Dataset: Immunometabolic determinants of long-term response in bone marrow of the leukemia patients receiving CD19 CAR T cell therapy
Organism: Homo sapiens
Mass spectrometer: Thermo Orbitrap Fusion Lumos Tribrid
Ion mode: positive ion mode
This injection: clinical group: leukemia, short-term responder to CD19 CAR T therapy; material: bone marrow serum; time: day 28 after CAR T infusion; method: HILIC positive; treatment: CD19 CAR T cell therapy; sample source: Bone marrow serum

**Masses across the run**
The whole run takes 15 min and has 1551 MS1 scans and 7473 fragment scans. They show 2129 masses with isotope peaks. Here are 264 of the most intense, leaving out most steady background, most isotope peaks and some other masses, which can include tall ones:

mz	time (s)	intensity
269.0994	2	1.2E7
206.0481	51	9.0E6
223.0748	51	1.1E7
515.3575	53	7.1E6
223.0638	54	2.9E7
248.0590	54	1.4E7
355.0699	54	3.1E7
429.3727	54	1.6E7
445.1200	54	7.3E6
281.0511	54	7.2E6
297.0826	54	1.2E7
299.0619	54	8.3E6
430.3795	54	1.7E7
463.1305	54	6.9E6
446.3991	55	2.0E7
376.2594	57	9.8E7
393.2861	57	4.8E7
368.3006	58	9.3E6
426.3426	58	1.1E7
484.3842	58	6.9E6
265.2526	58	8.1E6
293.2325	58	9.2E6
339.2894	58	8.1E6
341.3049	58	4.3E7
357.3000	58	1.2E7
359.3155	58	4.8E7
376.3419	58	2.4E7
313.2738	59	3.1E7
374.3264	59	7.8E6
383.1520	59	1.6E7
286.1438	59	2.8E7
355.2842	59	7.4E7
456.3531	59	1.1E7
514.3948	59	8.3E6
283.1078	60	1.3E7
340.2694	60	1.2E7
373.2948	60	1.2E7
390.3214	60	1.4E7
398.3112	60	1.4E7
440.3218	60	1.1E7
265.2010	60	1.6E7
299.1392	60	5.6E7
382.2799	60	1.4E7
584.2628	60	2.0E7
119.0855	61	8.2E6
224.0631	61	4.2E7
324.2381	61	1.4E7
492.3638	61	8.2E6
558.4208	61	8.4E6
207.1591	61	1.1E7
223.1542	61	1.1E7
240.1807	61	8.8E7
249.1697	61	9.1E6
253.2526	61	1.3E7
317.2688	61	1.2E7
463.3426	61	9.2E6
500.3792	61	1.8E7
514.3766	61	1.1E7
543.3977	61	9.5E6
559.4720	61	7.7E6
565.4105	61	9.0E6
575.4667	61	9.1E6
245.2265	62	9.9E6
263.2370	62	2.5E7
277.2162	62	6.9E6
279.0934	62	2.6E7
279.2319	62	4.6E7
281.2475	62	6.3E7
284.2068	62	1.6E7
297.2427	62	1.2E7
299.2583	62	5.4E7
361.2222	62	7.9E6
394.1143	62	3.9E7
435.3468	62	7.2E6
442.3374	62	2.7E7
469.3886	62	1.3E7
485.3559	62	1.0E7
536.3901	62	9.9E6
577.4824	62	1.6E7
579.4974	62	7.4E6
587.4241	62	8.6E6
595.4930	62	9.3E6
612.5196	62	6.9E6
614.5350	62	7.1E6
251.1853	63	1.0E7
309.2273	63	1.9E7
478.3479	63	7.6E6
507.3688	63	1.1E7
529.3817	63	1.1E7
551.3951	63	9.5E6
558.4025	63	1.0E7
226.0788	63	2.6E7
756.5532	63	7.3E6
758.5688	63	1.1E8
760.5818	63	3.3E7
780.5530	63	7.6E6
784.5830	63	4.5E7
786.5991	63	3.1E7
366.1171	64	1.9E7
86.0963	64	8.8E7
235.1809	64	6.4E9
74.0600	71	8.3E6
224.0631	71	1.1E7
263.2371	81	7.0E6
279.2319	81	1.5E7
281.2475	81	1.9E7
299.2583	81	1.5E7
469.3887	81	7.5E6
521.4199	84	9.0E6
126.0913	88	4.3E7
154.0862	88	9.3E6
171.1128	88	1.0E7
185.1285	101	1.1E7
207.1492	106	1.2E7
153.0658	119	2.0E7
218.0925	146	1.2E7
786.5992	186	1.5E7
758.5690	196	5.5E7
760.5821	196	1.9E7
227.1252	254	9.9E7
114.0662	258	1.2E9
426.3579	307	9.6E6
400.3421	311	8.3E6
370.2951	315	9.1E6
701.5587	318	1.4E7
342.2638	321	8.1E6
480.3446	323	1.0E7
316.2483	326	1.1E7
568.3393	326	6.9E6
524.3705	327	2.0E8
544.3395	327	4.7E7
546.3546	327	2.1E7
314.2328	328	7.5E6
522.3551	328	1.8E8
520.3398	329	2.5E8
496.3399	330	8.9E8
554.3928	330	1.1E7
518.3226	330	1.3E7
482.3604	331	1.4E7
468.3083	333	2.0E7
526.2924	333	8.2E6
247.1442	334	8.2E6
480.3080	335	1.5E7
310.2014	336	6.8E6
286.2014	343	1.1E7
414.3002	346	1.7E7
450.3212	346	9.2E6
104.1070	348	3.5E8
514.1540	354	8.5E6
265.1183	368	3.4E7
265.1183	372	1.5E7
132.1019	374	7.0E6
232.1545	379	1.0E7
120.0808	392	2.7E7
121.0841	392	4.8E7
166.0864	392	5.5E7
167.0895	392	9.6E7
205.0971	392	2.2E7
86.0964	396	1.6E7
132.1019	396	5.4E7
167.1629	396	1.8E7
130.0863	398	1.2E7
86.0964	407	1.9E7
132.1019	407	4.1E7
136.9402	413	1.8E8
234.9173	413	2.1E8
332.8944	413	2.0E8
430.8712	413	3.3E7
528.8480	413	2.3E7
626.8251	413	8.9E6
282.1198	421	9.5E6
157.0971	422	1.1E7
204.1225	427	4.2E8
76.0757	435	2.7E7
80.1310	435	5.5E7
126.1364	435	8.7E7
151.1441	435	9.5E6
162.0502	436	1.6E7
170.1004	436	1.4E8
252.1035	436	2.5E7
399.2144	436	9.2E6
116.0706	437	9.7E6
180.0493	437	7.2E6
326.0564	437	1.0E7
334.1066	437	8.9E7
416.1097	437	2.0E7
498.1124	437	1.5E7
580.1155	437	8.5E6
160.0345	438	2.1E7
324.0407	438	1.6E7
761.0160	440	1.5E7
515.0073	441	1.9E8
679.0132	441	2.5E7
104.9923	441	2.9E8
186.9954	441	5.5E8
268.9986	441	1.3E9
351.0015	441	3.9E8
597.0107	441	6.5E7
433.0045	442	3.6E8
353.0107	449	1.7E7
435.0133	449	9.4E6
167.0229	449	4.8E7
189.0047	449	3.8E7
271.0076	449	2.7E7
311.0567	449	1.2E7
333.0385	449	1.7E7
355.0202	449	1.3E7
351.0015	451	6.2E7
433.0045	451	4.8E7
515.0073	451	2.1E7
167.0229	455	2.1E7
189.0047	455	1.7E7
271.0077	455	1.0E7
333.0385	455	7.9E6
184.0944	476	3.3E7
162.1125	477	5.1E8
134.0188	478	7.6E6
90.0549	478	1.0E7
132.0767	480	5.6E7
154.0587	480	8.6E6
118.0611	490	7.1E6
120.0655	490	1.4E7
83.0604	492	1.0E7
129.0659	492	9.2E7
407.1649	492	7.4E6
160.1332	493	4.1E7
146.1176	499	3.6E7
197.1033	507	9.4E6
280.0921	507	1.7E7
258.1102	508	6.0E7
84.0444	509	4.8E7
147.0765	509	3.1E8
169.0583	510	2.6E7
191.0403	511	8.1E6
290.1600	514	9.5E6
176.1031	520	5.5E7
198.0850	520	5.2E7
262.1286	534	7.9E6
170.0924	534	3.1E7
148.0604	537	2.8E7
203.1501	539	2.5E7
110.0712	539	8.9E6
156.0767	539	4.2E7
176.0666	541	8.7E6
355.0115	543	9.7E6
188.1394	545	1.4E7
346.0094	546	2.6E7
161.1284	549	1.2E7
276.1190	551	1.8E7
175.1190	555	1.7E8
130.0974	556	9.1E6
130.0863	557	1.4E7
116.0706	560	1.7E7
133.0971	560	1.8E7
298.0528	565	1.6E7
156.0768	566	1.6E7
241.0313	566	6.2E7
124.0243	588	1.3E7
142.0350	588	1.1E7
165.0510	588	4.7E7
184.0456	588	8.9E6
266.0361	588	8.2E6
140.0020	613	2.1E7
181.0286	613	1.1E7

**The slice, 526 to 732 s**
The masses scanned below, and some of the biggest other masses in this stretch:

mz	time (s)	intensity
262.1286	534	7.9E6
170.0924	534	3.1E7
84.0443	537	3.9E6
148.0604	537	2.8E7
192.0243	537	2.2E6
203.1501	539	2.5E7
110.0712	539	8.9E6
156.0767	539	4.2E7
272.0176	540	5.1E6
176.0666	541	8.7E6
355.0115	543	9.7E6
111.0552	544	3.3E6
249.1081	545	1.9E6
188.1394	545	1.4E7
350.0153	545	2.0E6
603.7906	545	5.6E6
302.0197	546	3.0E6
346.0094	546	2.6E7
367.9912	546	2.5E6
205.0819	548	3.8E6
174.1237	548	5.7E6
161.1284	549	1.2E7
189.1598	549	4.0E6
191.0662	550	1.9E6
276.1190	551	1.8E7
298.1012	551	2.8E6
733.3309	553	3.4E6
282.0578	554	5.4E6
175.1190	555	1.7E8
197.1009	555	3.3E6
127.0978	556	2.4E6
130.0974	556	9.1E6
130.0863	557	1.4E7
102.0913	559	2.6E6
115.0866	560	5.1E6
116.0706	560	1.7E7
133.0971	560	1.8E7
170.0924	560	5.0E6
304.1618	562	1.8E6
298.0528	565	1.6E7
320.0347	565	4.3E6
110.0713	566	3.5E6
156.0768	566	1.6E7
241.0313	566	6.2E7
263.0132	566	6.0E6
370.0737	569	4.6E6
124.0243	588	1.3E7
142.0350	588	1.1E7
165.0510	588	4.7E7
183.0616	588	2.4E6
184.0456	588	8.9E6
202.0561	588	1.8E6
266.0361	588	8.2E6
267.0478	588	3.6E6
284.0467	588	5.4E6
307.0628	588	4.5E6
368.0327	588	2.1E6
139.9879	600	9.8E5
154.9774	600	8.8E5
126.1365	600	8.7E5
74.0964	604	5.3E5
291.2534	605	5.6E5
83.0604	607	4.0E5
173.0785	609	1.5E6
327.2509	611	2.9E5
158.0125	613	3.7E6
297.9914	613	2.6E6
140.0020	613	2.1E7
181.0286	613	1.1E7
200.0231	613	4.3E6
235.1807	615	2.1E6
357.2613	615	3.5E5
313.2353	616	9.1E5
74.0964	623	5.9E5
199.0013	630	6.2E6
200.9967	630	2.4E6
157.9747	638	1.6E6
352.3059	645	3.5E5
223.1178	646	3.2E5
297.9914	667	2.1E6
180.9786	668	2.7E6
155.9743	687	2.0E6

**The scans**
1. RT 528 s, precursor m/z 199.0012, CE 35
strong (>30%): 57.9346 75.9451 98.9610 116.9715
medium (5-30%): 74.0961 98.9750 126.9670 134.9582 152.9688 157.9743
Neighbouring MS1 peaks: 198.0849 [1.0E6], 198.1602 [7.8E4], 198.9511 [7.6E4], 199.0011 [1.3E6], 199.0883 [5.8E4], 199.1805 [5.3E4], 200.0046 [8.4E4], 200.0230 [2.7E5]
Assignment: Likely inorganic or metal-containing ion. (p = 0.80)

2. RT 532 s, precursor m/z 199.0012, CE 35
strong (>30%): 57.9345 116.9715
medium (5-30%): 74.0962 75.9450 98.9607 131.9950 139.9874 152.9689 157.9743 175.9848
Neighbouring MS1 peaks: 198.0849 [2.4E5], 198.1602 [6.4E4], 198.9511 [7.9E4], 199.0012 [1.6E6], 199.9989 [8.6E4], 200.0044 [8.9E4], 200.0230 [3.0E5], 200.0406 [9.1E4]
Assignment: Likely inorganic or metal-containing ion. (p = 0.80)

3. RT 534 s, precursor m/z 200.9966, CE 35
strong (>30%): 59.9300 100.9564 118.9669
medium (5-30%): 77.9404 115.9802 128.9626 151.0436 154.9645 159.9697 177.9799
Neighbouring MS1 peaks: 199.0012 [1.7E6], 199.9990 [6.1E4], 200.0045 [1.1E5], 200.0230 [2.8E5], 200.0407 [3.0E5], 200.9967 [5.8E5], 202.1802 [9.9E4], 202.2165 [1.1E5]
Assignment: Likely inorganic or metal-containing ion. (p = 0.80)

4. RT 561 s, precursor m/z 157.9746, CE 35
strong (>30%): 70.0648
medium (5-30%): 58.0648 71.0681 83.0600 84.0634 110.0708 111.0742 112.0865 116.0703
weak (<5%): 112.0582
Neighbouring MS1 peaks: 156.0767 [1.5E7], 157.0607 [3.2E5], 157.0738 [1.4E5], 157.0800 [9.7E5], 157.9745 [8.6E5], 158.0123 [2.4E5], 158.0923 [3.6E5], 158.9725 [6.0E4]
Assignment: No confident match or formula.

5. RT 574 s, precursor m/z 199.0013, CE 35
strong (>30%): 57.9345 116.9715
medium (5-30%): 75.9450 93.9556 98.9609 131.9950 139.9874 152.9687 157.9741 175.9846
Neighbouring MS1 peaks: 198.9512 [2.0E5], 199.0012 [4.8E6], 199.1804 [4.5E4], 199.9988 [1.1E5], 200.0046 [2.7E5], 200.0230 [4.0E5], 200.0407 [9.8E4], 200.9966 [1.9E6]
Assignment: Likely inorganic or metal-containing ion. (p = 0.80)

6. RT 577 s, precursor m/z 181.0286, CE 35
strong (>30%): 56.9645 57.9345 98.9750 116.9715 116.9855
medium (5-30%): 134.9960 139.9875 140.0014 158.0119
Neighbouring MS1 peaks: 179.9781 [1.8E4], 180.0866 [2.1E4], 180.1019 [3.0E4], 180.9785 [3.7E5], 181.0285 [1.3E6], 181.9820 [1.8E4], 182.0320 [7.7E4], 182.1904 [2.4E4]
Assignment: Likely inorganic or metal-containing ion. (p = 0.80)

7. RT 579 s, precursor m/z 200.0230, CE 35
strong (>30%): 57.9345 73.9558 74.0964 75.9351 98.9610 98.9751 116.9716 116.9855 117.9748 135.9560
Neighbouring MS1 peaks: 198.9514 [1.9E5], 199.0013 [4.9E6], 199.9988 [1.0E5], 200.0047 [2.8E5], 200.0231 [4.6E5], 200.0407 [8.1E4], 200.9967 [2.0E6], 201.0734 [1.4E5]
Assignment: Likely inorganic or metal-containing ion. (p = 0.80) The spectrum may be mixed.

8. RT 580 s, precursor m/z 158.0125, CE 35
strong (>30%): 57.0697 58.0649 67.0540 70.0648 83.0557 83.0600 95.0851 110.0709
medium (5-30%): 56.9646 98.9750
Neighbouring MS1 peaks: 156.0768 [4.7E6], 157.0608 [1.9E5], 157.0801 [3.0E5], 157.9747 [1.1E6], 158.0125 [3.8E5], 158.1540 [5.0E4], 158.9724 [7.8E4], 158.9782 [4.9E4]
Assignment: Likely inorganic or metal-containing ion. This scan alone may not settle the call. (p = 0.78) The spectrum may be mixed.

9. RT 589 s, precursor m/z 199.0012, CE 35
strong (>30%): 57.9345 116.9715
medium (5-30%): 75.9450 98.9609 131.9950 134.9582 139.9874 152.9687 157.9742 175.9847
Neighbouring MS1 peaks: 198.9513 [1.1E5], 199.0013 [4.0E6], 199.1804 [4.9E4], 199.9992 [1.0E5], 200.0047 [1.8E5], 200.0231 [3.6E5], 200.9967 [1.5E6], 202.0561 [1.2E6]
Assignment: Likely inorganic or metal-containing ion. (p = 0.80)

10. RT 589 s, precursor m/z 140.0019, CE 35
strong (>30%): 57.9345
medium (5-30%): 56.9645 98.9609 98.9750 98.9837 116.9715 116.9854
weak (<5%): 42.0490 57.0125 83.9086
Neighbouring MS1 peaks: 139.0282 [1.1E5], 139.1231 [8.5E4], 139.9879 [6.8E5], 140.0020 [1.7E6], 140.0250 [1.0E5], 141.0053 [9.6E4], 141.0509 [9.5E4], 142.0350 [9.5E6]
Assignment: Likely inorganic or metal-containing ion. (p = 0.80)

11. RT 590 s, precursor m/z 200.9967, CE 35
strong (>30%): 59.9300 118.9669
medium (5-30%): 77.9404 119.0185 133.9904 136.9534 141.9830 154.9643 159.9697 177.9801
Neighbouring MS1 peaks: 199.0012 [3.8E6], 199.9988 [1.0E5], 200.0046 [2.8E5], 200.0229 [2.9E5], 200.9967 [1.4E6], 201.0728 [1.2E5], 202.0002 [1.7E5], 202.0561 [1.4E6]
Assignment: Likely inorganic or metal-containing ion. (p = 0.80)

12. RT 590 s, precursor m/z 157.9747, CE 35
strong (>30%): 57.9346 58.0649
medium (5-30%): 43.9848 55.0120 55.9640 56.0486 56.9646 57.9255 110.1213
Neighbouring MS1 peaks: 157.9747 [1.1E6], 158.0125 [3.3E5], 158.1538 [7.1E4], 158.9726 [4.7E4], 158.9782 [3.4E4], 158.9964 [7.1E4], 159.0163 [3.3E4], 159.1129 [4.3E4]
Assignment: Likely inorganic or metal-containing ion. This scan alone may not settle the call. (p = 0.78)

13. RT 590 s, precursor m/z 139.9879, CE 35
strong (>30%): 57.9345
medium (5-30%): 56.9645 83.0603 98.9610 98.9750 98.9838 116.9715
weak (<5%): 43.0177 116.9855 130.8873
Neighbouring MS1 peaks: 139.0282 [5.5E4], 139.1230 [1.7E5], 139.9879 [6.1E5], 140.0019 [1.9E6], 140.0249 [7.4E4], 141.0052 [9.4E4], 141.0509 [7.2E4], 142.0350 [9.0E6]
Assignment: Likely inorganic or metal-containing ion. (p = 0.80) The spectrum may be mixed.

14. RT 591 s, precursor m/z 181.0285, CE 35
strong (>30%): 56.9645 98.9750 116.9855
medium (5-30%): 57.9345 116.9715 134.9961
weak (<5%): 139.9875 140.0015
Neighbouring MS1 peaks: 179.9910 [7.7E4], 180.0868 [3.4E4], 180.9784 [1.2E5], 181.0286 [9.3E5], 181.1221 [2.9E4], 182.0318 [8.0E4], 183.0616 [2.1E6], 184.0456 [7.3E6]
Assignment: Likely inorganic or metal-containing ion. (p = 0.80)

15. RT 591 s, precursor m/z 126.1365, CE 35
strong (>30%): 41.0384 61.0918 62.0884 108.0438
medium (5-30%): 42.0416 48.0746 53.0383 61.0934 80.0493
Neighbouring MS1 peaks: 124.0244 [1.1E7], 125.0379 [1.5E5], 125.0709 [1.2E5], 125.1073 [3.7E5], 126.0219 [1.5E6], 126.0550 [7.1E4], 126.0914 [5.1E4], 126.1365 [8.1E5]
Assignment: No confident match or formula. The spectrum may be mixed.

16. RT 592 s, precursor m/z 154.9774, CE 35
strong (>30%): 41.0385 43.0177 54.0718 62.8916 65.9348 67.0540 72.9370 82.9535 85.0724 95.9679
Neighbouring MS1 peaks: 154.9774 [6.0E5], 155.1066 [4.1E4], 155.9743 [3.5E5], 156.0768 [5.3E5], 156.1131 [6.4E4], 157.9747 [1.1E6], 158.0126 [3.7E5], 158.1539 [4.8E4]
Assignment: Likely inorganic or metal-containing ion. This scan alone may not settle the call. (p = 0.78)

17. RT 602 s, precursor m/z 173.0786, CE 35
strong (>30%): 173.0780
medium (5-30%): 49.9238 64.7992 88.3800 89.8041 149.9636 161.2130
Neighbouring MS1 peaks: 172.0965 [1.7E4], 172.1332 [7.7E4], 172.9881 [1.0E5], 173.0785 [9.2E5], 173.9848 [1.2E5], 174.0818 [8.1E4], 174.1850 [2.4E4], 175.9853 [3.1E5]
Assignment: Composition C6H14NaO4+; not identified further. This ion alone may not settle the call.

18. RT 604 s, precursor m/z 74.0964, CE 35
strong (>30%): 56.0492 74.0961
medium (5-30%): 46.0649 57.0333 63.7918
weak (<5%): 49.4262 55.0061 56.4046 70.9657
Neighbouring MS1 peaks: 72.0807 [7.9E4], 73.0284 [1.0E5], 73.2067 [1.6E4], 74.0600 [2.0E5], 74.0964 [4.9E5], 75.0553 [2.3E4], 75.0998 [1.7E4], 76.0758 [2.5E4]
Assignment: Composition C4H12N+; not identified further. This scan alone may not settle the call.

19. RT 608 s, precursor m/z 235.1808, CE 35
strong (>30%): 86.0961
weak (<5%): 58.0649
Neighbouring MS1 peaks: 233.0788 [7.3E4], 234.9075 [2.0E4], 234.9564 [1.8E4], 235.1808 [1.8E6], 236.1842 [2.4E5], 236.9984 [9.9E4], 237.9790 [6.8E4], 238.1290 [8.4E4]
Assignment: C14H23N2O+; most likely C14H22N2O as [M+H]+. No structure assigned. (p = 0.99).
Annotated peaks: m/z 86.0961 C5H12N+

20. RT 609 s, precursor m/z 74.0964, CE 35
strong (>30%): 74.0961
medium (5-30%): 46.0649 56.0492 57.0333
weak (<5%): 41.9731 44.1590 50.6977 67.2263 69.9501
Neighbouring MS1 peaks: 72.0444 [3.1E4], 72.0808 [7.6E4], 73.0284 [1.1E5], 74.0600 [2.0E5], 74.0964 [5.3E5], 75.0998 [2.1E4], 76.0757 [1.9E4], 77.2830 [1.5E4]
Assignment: Composition C4H12N+; not identified further. This scan alone may not settle the call.

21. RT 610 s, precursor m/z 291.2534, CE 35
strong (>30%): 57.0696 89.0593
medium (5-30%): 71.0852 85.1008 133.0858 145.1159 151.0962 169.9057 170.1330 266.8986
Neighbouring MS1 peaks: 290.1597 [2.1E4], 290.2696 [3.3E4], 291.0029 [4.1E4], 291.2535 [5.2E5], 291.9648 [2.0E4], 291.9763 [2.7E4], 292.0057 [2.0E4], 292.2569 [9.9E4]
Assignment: Likely 2-[2-(2-decoxyethoxy)ethoxy]ethanol, CCCCCCCCCCOCCOCCOCCO or a close isomer (C16H34O4, [M+H]+). (p = 0.72). Class: Organooxygen compounds.
Annotated peaks: m/z 57.0696 C4H9+; m/z 71.0852 C5H11+; m/z 85.1008 C6H13+; m/z 151.0962 C6H15O4+

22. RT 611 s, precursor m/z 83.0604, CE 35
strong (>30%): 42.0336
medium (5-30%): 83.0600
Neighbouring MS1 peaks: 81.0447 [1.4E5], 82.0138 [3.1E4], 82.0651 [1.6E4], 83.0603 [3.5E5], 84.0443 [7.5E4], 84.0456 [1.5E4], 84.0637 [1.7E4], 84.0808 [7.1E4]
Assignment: Composition C4H7N2+; not identified further. May be an in-source fragment. (p = 0.99).
Annotated peaks: m/z 42.0336 C2H4N+ (C2H3N lost); m/z 83.0600 precursor

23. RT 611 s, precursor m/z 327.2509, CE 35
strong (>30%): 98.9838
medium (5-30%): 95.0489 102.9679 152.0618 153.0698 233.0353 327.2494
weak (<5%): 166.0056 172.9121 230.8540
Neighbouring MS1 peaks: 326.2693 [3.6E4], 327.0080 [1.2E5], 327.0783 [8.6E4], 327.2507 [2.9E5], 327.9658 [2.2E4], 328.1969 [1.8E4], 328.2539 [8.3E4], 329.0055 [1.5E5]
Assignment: Composition C17H36NaO4+; not identified further. This ion alone may not settle the call.

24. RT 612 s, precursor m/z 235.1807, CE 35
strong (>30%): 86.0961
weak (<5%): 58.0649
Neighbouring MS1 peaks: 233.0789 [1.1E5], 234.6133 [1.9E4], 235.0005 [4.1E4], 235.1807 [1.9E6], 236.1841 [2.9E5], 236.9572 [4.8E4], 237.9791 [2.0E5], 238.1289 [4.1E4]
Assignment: C14H23N2O+; most likely C14H22N2O as [M+H]+. No structure assigned. (p = 0.99).
Annotated peaks: m/z 86.0961 C5H12N+

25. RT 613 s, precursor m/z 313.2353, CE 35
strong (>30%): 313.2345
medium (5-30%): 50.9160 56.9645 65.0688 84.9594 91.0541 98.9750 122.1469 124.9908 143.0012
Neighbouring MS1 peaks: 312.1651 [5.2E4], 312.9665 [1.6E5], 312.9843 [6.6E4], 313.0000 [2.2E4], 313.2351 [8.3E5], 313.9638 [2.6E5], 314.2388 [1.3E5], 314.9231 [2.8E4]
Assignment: Composition C16H34NaO4+; not identified further. This ion alone may not settle the call.

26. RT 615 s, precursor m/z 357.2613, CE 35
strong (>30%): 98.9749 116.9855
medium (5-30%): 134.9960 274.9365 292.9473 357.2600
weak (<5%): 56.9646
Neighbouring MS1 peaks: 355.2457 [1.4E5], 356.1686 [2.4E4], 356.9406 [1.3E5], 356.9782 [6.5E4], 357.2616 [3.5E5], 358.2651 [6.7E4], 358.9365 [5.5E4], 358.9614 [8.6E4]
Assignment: Composition C18H38NaO5+; not identified further. This ion alone may not settle the call. Some main peaks are unassigned, so the spectrum may be mixed.

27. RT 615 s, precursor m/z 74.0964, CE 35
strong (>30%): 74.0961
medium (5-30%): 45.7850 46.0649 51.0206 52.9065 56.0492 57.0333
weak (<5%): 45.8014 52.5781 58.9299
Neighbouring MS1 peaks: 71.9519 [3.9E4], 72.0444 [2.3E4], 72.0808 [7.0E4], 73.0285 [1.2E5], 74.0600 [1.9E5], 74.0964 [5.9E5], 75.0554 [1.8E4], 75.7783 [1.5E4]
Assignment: Composition C4H12N+; not identified further.

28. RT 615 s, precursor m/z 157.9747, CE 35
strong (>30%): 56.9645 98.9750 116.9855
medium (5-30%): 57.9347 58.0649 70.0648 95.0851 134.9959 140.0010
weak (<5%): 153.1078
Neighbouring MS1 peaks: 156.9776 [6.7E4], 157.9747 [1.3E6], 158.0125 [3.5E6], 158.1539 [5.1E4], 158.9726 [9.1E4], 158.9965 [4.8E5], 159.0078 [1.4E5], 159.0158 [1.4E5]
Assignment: Likely inorganic or metal-containing ion. (p = 0.80) The spectrum may be mixed.

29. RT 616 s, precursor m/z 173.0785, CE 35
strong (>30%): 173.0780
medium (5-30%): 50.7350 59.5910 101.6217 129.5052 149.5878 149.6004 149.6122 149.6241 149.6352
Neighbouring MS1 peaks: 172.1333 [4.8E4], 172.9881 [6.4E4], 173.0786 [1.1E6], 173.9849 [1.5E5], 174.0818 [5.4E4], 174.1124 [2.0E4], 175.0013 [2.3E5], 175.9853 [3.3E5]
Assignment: Composition C6H14NaO4+; not identified further. This ion alone may not settle the call. Some main peaks are unassigned, so the spectrum may be mixed.

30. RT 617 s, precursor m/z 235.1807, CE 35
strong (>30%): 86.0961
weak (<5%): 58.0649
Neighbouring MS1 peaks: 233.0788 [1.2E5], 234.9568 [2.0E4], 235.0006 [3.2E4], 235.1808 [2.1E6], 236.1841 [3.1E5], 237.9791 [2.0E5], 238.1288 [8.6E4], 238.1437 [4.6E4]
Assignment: C14H23N2O+; most likely C14H22N2O as [M+H]+. No structure assigned. (p = 0.99).
Annotated peaks: m/z 58.0649 C3H8N+; m/z 86.0961 C5H12N+

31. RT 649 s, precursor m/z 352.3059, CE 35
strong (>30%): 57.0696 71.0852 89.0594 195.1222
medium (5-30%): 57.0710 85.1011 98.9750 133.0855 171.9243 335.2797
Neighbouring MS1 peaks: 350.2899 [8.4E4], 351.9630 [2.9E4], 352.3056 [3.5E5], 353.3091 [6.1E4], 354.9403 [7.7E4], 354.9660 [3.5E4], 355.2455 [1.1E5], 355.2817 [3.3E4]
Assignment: Tentatively 2-[2-[2-(2-decoxyethoxy)ethoxy]ethoxy]ethanol, CCCCCCCCCCOCCOCCOCCOCCO or a related isomer (C18H38O5, [M+NH4]+). (p = 0.56). Class: Organooxygen compounds.
Annotated peaks: m/z 57.0696 C4H9+; m/z 71.0852 C5H11+; m/z 85.1011 C6H13+; m/z 195.1222 C8H19O5+

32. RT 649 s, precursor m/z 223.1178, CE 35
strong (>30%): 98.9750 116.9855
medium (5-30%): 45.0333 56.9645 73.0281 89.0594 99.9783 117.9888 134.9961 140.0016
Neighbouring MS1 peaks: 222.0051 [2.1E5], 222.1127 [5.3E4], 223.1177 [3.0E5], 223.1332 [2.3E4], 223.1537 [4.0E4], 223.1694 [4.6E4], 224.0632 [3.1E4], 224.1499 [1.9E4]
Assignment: Tentative composition C9H19O6+. Some main peaks are unassigned, so the spectrum may be mixed.

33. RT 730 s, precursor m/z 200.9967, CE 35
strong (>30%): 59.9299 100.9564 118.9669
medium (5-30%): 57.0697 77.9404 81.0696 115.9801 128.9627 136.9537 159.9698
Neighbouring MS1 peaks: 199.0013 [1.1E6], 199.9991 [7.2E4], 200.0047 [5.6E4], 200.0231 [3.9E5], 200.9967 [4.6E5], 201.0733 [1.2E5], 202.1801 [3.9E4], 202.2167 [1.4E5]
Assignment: Likely inorganic or metal-containing ion. (p = 0.80)

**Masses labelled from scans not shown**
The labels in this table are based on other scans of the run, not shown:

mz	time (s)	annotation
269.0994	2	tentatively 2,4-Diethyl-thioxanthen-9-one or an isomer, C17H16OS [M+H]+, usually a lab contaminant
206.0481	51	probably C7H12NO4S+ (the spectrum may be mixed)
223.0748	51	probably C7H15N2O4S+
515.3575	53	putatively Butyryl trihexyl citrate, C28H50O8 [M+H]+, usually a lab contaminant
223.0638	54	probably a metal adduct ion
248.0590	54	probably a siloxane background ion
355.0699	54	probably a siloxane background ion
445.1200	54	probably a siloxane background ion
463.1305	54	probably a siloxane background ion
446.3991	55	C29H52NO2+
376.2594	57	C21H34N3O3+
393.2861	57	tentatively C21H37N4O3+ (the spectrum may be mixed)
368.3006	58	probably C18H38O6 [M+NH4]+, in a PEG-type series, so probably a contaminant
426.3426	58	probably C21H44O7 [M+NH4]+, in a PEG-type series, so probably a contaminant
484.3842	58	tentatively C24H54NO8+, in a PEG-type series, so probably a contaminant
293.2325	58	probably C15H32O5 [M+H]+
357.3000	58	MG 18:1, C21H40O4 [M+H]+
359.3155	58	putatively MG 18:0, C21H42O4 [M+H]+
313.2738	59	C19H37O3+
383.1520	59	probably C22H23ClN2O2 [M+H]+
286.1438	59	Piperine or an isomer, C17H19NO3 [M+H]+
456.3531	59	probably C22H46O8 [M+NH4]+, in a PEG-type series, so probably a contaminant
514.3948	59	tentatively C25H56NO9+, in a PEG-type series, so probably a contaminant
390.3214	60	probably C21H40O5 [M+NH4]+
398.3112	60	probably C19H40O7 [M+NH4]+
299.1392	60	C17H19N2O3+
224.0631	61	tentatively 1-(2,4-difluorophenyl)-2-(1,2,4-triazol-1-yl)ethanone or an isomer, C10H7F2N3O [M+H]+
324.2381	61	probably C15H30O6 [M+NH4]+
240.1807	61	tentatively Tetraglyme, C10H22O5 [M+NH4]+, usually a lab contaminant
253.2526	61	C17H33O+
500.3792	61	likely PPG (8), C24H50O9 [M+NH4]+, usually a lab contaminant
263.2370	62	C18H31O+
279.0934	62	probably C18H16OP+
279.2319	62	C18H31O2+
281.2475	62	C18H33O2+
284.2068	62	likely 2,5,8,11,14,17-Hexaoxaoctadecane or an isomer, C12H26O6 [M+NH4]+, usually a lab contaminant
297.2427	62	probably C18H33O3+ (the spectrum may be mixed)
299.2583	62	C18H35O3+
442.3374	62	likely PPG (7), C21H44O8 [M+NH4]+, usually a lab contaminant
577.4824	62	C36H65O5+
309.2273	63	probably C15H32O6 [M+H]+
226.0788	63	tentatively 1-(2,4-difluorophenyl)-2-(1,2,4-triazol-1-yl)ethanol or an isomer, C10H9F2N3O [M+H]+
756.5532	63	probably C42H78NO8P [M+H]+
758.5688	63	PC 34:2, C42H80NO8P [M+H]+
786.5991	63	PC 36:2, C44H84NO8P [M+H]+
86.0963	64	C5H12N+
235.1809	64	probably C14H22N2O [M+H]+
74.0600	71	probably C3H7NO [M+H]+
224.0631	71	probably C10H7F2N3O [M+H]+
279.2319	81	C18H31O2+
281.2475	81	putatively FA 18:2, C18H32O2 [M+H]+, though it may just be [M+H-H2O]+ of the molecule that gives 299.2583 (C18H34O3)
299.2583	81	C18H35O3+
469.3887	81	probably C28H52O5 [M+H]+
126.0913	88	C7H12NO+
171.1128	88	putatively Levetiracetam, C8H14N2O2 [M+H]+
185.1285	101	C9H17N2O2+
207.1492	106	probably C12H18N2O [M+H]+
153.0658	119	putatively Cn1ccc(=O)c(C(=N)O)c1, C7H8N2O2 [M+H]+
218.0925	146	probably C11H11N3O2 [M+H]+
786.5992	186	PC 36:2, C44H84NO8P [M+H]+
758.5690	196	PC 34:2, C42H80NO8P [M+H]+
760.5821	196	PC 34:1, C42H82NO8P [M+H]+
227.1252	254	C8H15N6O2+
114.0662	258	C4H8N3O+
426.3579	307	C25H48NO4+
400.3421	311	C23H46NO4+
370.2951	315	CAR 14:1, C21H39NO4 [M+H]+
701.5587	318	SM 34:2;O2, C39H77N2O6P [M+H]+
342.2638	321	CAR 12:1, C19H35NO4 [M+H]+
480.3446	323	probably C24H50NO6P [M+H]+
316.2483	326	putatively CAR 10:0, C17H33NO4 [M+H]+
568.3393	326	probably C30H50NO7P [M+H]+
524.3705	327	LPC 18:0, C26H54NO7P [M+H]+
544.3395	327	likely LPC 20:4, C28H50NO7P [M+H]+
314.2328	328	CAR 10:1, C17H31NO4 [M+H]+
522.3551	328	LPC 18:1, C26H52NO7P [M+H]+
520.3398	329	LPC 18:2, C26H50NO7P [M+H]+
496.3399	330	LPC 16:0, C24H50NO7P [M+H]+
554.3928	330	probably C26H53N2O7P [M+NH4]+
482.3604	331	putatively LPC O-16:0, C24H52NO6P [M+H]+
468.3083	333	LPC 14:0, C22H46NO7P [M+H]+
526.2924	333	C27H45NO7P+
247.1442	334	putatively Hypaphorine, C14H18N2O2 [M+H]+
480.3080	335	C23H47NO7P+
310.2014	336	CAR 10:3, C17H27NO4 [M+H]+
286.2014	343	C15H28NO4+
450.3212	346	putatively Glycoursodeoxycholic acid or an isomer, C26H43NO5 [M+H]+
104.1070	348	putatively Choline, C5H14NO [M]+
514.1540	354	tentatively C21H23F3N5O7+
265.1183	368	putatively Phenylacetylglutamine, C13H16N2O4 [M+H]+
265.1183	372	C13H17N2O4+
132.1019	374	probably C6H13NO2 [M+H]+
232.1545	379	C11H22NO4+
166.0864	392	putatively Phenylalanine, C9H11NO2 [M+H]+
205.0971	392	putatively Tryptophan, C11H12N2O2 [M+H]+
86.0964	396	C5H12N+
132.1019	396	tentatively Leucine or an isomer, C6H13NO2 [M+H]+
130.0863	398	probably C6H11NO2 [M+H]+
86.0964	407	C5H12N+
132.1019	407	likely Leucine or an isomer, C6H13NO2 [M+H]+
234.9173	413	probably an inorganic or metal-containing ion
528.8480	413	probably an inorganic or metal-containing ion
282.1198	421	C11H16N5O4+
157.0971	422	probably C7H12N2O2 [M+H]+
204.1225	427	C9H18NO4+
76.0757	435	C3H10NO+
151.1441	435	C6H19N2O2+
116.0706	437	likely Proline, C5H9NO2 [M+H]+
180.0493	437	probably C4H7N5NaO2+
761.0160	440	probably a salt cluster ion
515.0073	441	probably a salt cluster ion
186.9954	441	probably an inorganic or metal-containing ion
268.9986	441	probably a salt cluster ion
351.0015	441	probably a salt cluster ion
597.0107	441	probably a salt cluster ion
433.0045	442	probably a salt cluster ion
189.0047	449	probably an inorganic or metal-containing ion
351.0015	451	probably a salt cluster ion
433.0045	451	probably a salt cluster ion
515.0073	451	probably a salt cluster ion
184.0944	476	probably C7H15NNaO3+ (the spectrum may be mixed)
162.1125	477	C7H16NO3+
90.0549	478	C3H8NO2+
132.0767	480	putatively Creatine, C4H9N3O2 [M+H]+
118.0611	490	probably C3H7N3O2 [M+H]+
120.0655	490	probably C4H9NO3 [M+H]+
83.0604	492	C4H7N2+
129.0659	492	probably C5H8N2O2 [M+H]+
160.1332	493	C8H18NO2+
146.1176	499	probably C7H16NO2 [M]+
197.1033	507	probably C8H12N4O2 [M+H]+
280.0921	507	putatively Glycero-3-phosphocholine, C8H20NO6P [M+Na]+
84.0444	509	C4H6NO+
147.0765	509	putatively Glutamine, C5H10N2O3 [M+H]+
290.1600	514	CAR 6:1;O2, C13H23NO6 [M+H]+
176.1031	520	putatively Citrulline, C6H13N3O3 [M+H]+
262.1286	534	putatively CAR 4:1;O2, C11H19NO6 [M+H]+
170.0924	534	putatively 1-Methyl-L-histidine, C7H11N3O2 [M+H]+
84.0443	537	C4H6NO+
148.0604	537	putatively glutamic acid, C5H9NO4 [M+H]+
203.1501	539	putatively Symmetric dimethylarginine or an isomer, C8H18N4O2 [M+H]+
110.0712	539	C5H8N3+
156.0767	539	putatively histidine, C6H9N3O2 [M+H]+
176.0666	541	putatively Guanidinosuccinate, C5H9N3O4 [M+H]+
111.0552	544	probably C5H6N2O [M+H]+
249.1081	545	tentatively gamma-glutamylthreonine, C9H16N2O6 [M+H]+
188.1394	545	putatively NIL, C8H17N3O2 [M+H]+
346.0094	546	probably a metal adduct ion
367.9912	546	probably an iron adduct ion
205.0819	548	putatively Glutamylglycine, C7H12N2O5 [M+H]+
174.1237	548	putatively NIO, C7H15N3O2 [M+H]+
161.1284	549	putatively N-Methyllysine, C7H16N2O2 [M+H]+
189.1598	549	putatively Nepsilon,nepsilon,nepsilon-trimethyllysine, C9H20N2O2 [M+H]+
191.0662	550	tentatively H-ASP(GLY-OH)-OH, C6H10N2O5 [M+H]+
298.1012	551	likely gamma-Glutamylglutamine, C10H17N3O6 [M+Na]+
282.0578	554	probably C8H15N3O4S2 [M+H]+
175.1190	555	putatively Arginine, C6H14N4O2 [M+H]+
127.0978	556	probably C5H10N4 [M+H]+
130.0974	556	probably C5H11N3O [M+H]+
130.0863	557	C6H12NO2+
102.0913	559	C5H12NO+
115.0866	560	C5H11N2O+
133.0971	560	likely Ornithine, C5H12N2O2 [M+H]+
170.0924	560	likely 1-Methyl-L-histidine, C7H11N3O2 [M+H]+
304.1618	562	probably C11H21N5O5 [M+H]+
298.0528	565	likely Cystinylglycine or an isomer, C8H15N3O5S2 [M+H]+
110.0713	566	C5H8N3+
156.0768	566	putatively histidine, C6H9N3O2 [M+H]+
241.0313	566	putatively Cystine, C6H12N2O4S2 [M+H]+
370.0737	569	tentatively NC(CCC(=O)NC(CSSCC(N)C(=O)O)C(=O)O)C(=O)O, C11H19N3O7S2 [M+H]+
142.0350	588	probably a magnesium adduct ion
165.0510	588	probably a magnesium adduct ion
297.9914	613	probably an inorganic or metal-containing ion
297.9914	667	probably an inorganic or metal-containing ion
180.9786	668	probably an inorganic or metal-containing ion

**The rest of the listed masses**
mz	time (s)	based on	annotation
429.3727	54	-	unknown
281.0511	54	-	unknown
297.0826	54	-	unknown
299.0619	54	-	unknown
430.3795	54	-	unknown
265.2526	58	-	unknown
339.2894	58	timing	probably [M+H-H2O]+ of the molecule that gives 357.3000 (MG 18:1)
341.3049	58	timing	probably [M+H-H2O]+ of the molecule that gives 359.3155 (putatively MG 18:0)
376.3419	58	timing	probably [M+NH4]+ of the molecule that gives 359.3155 (putatively MG 18:0)
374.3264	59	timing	probably [M+NH4]+ of the molecule that gives 357.3000 (MG 18:1)
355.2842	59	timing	probably [M+H-H2O]+ of the molecule that gives 390.3214 (C21H40O5)
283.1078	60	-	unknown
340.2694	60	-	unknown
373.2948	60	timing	probably [M+H]+ of the molecule that gives 390.3214 (C21H40O5)
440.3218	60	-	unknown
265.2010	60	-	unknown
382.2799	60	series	probably a PEG-type polymer or detergent, in a series 44.026 Da apart in neutral mass
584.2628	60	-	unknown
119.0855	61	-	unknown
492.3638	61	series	probably a PEG-type polymer or detergent, in a series 44.026 Da apart in neutral mass
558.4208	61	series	probably a PEG-type polymer or detergent, in a series 44.026 Da apart in neutral mass
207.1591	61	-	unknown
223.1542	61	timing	probably [M+H]+ of the molecule that gives 240.1807 (tentatively Tetraglyme), usually a lab contaminant
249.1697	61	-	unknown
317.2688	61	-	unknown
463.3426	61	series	probably a PEG-type polymer or detergent, in a series 44.026 Da apart in neutral mass
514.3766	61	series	probably a PEG-type polymer or detergent, in a series 44.026 Da apart in neutral mass
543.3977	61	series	probably a PEG-type polymer or detergent, in a series 44.026 Da apart in neutral mass
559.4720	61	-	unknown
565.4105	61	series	probably a PEG-type polymer or detergent, in a series 44.026 Da apart in neutral mass
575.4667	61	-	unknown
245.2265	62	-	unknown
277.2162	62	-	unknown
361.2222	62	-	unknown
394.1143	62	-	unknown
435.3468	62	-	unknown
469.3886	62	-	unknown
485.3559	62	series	probably a PEG-type polymer or detergent, in a series 44.026 Da apart in neutral mass
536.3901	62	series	probably a PEG-type polymer or detergent, in a series 44.026 Da apart in neutral mass
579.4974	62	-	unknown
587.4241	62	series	probably a PEG-type polymer or detergent, in a series 44.026 Da apart in neutral mass
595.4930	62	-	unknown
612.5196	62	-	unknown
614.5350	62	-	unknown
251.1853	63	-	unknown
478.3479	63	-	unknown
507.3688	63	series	probably a PEG-type polymer or detergent, in a series 44.026 Da apart in neutral mass
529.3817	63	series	probably a PEG-type polymer or detergent, in a series 44.026 Da apart in neutral mass
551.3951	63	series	probably a PEG-type polymer or detergent, in a series 44.026 Da apart in neutral mass
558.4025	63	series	probably a PEG-type polymer or detergent, in a series 44.026 Da apart in neutral mass
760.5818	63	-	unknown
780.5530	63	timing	probably [M+Na]+ of the molecule that gives 758.5688 (PC 34:2)
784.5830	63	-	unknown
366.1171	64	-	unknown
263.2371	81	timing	probably [M+H-2H2O]+ of the molecule that gives 299.2583 (C18H34O3)
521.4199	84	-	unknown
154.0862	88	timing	probably [M+H-NH3]+ of the molecule that gives 171.1128 (putatively Levetiracetam)
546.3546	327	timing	probably [M+Na]+ of the molecule that gives 524.3705 (LPC 18:0)
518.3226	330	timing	probably [M+Na]+ of the molecule that gives 496.3399 (LPC 16:0)
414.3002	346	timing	probably [M+H-2H2O]+ of the molecule that gives 450.3212 (putatively Glycoursodeoxycholic acid or an isomer)
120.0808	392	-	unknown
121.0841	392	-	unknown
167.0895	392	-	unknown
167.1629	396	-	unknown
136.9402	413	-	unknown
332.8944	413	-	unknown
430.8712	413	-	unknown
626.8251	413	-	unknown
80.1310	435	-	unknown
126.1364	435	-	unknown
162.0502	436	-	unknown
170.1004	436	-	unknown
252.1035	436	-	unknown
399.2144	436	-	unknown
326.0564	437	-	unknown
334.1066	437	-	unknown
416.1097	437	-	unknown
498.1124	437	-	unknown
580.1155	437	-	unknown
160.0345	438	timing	probably [M+2Na-H]+ of the molecule that gives 116.0706 (likely Proline)
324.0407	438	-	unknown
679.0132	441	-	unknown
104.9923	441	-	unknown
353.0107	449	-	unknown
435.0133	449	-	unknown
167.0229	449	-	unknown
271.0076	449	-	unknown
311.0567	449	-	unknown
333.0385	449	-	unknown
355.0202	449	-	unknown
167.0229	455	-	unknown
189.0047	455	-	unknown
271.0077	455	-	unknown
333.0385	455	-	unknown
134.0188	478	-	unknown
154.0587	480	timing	probably [M+Na]+ of the molecule that gives 132.0767 (putatively Creatine)
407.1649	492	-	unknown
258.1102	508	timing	probably [M+H]+ of the molecule that gives 280.0921 (putatively Glycero-3-phosphocholine)
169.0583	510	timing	probably [M+Na]+ of the molecule that gives 147.0765 (putatively Glutamine)
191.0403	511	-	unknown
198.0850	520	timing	probably [M+Na]+ of the molecule that gives 176.1031 (putatively Citrulline)
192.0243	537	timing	probably [M+2Na-H]+ of the molecule that gives 148.0604 (putatively glutamic acid)
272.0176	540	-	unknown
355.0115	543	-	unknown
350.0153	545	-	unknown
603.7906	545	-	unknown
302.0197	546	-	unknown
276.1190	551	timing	probably [M+H]+ of the molecule that gives 298.1012 (likely gamma-Glutamylglutamine)
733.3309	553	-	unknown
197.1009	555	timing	probably [M+Na]+ of the molecule that gives 175.1190 (putatively Arginine)
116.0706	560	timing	probably [M+H-NH3]+ of the molecule that gives 133.0971 (likely Ornithine)
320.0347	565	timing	probably [M+Na]+ of the molecule that gives 298.0528 (likely Cystinylglycine or an isomer)
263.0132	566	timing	probably [M+Na]+ of the molecule that gives 241.0313 (putatively Cystine)
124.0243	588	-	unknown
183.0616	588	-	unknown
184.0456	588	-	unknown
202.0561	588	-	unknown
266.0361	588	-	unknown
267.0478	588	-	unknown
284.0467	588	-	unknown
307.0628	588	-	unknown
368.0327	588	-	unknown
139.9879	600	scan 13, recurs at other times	probably an inorganic or metal-containing ion (perhaps background, or a peak's tail)
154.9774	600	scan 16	probably an inorganic or metal-containing ion
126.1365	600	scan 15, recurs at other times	unknown (perhaps background, or a peak's tail)
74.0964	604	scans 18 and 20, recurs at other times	probably C4H12N+ (perhaps background, or a peak's tail)
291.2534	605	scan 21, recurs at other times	likely 2-[2-(2-decoxyethoxy)ethoxy]ethanol or an isomer, C16H34O4 [M+H]+, usually a lab contaminant (perhaps background, or a peak's tail)
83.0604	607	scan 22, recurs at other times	C4H7N2+ (perhaps background, or a peak's tail)
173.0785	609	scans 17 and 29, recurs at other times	probably C6H14NaO4+ (perhaps background, or a peak's tail)
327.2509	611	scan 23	probably C17H36NaO4+
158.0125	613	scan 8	probably an inorganic or metal-containing ion
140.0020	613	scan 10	probably an inorganic or metal-containing ion
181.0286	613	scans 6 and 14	probably an inorganic or metal-containing ion
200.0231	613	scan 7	probably an inorganic or metal-containing ion
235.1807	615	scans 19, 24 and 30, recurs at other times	probably C14H22N2O [M+H]+ (perhaps background, or a peak's tail)
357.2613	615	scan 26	probably C18H38NaO5+ (the spectrum may be mixed)
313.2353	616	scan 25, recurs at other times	probably C16H34NaO4+ (perhaps background, or a peak's tail)
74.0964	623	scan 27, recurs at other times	probably C4H12N+ (perhaps background, or a peak's tail)
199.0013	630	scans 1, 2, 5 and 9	probably an inorganic or metal-containing ion
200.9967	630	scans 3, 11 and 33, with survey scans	probably an isotope peak of 199.0013
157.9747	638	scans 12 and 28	probably an inorganic or metal-containing ion
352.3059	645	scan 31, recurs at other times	tentatively 2-[2-[2-(2-decoxyethoxy)ethoxy]ethoxy]ethanol or an isomer, C18H38O5 [M+NH4]+, usually a lab contaminant (perhaps background, or a peak's tail)
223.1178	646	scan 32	tentatively C9H19O6+ (the spectrum may be mixed)
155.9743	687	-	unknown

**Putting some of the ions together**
- At 58 s, 3 masses probably come from one molecule, putatively MG 18:0 (C21H42O4): 359.3155 [M+H]+, 376.3419 [M+NH4]+ and 341.3049 [M+H-H2O]+.
- At 58 s, 3 masses probably come from one molecule, MG 18:1 (C21H40O4): 357.3000 [M+H]+, 374.3264 [M+NH4]+ and 339.2894 [M+H-H2O]+.
- At 60 s, 3 masses probably come from one molecule, C21H40O5: 390.3214 [M+NH4]+, 373.2948 [M+H]+ and 355.2842 [M+H-H2O]+.
- At 61 s, 2 masses probably come from one molecule, tentatively Tetraglyme (C10H22O5), usually a lab contaminant: 240.1807 [M+NH4]+ and 223.1542 [M+H]+.
- At 63 s, 2 masses probably come from one molecule, PC 34:2 (C42H80NO8P): 758.5688 [M+H]+ and 780.5530 [M+Na]+.
- At 81 s, 2 masses probably come from one molecule, C18H34O3: 299.2583 [M+H]+ and 263.2371 [M+H-2H2O]+.
- At 88 s, 2 masses probably come from one molecule, putatively Levetiracetam (C8H14N2O2): 171.1128 [M+H]+ and 154.0862 [M+H-NH3]+.
- At 327 s, 2 masses probably come from one molecule, LPC 18:0 (C26H54NO7P): 524.3705 [M+H]+ and 546.3546 [M+Na]+.
- At 330 s, 2 masses probably come from one molecule, LPC 16:0 (C24H50NO7P): 496.3399 [M+H]+ and 518.3226 [M+Na]+.
- At 346 s, 2 masses probably come from one molecule, putatively Glycoursodeoxycholic acid or an isomer (C26H43NO5): 450.3212 [M+H]+ and 414.3002 [M+H-2H2O]+.
- At 437 s, 2 masses probably come from one molecule, likely Proline (C5H9NO2): 116.0706 [M+H]+ and 160.0345 [M+2Na-H]+.
- At 480 s, 2 masses probably come from one molecule, putatively Creatine (C4H9N3O2): 132.0767 [M+H]+ and 154.0587 [M+Na]+.
- At 507 s, 2 masses probably come from one molecule, putatively Glycero-3-phosphocholine (C8H20NO6P): 280.0921 [M+Na]+ and 258.1102 [M+H]+.
- At 509 s, 2 masses probably come from one molecule, putatively Glutamine (C5H10N2O3): 147.0765 [M+H]+ and 169.0583 [M+Na]+.
- At 520 s, 2 masses probably come from one molecule, putatively Citrulline (C6H13N3O3): 176.1031 [M+H]+ and 198.0850 [M+Na]+.
- At 537 s, 2 masses probably come from one molecule, putatively glutamic acid (C5H9NO4): 148.0604 [M+H]+ and 192.0243 [M+2Na-H]+.
- At 551 s, 2 masses probably come from one molecule, likely gamma-Glutamylglutamine (C10H17N3O6): 298.1012 [M+Na]+ and 276.1190 [M+H]+.
- At 555 s, 2 masses probably come from one molecule, putatively Arginine (C6H14N4O2): 175.1190 [M+H]+ and 197.1009 [M+Na]+.
- At 560 s, 2 masses probably come from one molecule, likely Ornithine (C5H12N2O2): 133.0971 [M+H]+ and 116.0706 [M+H-NH3]+.
- At 565 s, 2 masses probably come from one molecule, likely Cystinylglycine or an isomer (C8H15N3O5S2): 298.0528 [M+H]+ and 320.0347 [M+Na]+.
- At 566 s, 2 masses probably come from one molecule, putatively Cystine (C6H12N2O4S2): 241.0313 [M+H]+ and 263.0132 [M+Na]+.